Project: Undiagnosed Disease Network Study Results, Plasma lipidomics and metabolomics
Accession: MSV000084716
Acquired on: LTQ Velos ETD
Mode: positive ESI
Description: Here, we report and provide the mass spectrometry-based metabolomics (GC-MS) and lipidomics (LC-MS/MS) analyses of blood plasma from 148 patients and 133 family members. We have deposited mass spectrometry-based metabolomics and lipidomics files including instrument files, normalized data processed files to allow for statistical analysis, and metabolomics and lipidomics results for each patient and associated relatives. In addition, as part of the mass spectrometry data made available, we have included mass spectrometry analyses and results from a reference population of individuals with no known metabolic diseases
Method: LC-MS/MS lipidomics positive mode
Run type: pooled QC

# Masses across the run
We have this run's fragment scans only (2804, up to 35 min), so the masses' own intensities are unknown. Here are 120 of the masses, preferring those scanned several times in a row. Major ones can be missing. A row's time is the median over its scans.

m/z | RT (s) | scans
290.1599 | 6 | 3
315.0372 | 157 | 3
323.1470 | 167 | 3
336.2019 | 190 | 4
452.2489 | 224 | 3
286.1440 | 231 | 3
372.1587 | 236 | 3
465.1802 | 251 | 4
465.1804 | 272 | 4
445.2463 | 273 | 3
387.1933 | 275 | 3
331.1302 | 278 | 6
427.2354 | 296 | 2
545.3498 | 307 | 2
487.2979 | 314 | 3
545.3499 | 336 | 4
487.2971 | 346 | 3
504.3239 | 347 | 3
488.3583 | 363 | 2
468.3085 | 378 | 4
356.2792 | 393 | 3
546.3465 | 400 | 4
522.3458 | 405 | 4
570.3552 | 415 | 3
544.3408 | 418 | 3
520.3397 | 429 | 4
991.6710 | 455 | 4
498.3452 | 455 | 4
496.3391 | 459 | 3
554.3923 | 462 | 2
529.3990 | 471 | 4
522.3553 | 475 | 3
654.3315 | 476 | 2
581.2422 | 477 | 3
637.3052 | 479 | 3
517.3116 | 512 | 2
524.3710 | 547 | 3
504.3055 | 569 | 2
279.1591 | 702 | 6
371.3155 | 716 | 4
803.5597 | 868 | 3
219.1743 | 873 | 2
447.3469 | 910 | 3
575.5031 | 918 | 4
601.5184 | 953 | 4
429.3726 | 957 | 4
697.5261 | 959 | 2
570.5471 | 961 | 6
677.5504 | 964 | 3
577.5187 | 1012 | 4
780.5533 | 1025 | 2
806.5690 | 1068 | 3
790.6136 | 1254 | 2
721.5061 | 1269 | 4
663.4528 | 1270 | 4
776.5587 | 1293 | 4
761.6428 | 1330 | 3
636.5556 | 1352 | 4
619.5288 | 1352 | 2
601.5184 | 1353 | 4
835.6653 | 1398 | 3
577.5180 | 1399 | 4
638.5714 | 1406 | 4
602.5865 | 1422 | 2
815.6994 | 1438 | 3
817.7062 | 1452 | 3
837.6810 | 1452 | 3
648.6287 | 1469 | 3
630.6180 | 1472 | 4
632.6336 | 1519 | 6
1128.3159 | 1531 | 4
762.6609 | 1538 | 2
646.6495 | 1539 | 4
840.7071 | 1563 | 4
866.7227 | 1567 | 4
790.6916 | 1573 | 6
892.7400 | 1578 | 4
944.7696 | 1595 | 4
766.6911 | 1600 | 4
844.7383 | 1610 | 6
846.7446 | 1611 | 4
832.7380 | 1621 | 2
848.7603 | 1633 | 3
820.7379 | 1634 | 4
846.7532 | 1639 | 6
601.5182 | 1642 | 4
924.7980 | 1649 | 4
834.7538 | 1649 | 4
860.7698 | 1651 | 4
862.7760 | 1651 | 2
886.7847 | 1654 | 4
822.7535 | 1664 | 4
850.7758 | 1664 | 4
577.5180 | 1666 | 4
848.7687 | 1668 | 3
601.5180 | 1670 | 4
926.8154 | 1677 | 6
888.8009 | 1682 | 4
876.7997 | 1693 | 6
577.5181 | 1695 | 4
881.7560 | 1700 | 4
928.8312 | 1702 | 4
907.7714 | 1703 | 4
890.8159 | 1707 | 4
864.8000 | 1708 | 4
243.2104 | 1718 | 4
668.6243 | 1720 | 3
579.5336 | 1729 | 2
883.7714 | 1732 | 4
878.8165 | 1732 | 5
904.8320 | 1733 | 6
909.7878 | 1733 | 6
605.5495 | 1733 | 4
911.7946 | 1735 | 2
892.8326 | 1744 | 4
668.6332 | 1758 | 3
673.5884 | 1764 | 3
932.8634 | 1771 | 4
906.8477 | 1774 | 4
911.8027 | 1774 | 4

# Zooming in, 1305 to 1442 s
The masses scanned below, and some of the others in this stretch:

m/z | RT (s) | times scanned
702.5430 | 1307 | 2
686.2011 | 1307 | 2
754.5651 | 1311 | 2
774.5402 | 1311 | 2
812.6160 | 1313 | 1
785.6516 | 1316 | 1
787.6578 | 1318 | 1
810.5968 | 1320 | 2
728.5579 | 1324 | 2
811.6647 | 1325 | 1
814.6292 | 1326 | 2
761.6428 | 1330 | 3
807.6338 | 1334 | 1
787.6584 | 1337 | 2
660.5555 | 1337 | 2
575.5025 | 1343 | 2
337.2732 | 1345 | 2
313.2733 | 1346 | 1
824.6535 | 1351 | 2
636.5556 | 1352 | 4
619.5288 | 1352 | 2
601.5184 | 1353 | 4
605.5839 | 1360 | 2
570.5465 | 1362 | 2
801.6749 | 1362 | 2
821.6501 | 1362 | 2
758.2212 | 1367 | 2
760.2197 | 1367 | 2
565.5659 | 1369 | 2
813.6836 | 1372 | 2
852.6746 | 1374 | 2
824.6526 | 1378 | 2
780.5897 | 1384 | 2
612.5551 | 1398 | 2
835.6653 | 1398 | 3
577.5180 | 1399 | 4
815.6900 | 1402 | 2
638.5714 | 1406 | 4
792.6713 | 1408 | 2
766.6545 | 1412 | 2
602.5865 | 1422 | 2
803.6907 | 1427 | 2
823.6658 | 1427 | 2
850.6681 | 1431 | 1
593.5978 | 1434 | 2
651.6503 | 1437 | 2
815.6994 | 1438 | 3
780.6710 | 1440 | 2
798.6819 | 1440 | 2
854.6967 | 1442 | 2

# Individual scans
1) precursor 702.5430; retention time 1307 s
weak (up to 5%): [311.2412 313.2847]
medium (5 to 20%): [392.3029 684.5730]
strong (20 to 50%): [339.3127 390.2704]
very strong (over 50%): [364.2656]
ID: Ion formula C39H77NO7P+; adduct and structure open. A better scan would help confirm this.

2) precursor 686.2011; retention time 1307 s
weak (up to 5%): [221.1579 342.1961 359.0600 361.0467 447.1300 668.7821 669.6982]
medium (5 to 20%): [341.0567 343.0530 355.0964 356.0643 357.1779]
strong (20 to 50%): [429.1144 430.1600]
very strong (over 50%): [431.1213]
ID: Reads as siloxane background ion. A better scan would help confirm this. Estimated probability 0.93.

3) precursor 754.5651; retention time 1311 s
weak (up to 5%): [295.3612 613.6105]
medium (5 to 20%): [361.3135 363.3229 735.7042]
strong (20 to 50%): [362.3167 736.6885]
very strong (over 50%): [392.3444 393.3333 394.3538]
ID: Tentative composition C43H79NO7P+. What was isolated is the M+2 isotope of that ion.

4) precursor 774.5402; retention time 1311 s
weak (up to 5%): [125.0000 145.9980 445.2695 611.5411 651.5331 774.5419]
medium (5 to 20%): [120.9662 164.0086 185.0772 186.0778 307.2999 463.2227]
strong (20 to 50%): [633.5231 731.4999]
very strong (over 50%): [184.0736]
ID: Tentative composition C43H78NNaO7P+. A better scan would help confirm this. Estimated probability 0.76.

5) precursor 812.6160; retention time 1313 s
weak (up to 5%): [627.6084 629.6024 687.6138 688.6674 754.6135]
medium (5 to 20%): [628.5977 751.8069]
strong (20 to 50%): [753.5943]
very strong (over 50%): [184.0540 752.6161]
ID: Tentative composition C46H87NO8P+.

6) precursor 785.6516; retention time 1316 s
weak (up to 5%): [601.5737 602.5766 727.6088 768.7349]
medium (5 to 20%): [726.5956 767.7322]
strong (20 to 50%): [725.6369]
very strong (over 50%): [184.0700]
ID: Ion formula C45H90N2O6P+; adduct and structure open.

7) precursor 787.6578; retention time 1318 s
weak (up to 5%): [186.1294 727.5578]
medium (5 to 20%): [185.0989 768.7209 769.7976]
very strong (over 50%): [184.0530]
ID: Likely the lipid SM 40:2;O2 (C45H89N2O6P, [M+H]+). What was isolated is the M+2 isotope of that ion. Estimated probability 0.71.

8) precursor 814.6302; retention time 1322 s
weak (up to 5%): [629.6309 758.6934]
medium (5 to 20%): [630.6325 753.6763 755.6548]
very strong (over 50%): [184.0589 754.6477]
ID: Ion formula C46H89NO8P+; adduct and structure open. A better scan would help confirm this.

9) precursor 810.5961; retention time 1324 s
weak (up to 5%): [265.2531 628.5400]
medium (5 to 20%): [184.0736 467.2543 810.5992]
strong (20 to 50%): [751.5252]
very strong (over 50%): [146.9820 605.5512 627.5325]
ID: Tentative composition C44H86NNaO8P+. A better scan would help confirm this. Estimated probability 0.86.

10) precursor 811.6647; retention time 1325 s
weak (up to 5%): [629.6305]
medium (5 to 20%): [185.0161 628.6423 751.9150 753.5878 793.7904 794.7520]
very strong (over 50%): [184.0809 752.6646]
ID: Tentative composition C47H92N2O6P+. A better scan would help confirm this.

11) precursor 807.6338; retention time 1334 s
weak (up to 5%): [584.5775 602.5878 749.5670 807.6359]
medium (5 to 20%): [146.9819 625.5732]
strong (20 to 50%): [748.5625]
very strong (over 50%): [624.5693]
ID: Assigned product ions: 748.5625 C42H80NNaO6P+, 146.9819 C2H5NaO4P+. Tentatively the lipid SM 40:2;O2 (C45H89N2O6P, [M+Na]+). Estimated probability 0.51.

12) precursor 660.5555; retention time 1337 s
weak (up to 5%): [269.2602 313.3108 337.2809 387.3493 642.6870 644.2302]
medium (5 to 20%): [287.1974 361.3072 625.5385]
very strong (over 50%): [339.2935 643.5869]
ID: Tentative composition C41H74NO5+.

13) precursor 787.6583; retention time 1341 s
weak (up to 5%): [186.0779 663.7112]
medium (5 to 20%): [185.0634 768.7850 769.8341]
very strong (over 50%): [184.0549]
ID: Tentative composition C45H90N2O6P+. What was isolated is the M+2 isotope of that ion.

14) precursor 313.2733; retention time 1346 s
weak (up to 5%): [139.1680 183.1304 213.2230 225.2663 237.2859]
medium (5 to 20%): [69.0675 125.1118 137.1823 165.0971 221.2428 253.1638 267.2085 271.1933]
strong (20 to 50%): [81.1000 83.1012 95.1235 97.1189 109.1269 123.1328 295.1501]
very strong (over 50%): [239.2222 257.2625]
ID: Ion formula C19H37O3+; adduct and structure open. A better scan would help confirm this. Much of the strong signal is not assigned to this ion.

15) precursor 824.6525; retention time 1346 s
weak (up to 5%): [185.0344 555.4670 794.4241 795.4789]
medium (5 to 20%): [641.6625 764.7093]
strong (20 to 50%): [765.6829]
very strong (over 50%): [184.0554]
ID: Tentative composition C48H91NO7P+. A better scan would help confirm this. Much of the strong signal is not assigned to this ion.

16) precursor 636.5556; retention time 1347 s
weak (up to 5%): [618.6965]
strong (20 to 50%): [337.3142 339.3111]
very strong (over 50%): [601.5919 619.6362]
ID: Tentative composition C39H74NO5+. A better scan would help confirm this. Much of the strong signal is not assigned to this ion.

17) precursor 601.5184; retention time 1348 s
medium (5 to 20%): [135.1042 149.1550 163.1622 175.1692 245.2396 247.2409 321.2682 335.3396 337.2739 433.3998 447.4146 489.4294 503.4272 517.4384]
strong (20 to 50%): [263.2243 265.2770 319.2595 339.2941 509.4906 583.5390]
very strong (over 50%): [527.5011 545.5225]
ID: Tentative composition C39H69O4+. A better scan would help confirm this. Much of the strong signal is not assigned to this ion.

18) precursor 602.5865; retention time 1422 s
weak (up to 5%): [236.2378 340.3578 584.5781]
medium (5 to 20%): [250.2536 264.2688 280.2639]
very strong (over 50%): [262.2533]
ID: Ion formula C40H76NO2+; adduct and structure open. Estimated probability 1.00. Likely class: Fatty Acyls.

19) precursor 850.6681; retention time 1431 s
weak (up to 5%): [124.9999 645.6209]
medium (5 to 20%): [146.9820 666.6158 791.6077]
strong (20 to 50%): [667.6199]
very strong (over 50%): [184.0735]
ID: Peaks explained: 667.6199 C49H79+, 184.0735 C5H15NO4P+. [M+H]+ of PC O-42:5, C50H92NO7P. Estimated probability 0.95.

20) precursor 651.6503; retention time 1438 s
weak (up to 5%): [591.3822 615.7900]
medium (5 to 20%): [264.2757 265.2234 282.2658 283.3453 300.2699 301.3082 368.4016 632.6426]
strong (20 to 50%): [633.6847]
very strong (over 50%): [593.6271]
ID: Reads as inorganic or metal-containing ion. A better scan would help confirm this. Estimated probability 0.78.

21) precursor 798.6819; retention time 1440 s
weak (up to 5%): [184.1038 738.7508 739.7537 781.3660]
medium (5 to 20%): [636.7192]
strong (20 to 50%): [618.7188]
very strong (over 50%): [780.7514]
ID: Ion formula C47H92NO8+; adduct and structure open. A better scan would help confirm this. Much of the strong signal is not assigned to this ion.

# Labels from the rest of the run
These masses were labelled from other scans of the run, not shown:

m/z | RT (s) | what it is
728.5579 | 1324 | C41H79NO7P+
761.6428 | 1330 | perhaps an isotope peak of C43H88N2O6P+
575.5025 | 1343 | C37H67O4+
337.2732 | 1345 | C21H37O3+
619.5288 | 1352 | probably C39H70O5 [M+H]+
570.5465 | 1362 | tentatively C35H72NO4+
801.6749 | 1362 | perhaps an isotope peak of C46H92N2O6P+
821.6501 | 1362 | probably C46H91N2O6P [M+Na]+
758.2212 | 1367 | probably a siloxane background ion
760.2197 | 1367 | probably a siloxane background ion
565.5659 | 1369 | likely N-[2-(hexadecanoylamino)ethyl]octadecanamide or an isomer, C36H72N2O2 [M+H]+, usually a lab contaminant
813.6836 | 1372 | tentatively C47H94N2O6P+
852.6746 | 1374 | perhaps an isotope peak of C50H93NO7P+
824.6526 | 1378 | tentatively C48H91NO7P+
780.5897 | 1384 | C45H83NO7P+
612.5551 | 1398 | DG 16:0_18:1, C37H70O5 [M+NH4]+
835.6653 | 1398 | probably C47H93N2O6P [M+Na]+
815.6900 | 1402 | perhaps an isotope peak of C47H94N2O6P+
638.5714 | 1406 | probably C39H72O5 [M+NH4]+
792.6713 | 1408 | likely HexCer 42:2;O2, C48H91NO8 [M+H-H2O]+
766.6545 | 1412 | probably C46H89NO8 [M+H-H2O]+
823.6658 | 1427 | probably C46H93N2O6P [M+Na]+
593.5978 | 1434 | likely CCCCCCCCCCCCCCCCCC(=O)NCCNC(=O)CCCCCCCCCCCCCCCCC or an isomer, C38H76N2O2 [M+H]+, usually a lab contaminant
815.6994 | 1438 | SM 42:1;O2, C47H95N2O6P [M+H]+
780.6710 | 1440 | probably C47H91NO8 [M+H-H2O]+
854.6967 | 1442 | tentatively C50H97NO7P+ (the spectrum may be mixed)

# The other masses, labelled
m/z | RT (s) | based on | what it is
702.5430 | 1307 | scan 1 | probably C39H77NO7P+
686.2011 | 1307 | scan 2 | probably a siloxane background ion
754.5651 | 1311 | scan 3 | perhaps an isotope peak of C43H79NO7P+
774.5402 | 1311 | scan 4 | tentatively C43H78NNaO7P+
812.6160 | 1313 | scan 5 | tentatively C46H87NO8P+
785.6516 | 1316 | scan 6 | probably C45H90N2O6P+
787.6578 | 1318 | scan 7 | perhaps an isotope peak of C45H90N2O6P+
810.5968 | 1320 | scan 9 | tentatively C44H86NNaO8P+
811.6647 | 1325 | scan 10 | tentatively C47H92N2O6P+
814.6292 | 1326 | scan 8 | probably C46H89NO8P+
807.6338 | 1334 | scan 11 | tentatively SM 40:2;O2, C45H89N2O6P [M+Na]+
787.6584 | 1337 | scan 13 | perhaps an isotope peak of C45H90N2O6P+
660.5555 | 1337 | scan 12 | tentatively C41H74NO5+
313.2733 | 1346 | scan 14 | probably C19H37O3+ (the spectrum may be mixed)
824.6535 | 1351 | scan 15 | tentatively C48H91NO7P+ (the spectrum may be mixed)
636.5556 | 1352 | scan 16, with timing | probably [M+NH4]+ of the molecule that gives 619.5288 (C39H70O5)
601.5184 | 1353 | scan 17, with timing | probably [M+H-H2O]+ of the molecule that gives 619.5288 (C39H70O5)
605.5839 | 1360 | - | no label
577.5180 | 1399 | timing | probably [M+H-H2O]+ of the molecule that gives 612.5551 (DG 16:0_18:1)
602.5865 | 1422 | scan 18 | C40H76NO2+
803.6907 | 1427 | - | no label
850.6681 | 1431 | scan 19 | PC O-42:5, C50H92NO7P [M+H]+
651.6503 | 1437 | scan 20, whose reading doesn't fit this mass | no label
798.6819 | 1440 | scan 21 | probably C47H92NO8+ (the spectrum may be mixed)

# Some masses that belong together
- At 1352 s, 3 masses probably come from one molecule, C39H70O5: 619.5288 [M+H]+, 636.5556 [M+NH4]+ and 601.5184 [M+H-H2O]+.
- At 1398 s, 2 masses probably come from one molecule, DG 16:0_18:1 (C37H70O5): 612.5551 [M+NH4]+ and 577.5180 [M+H-H2O]+.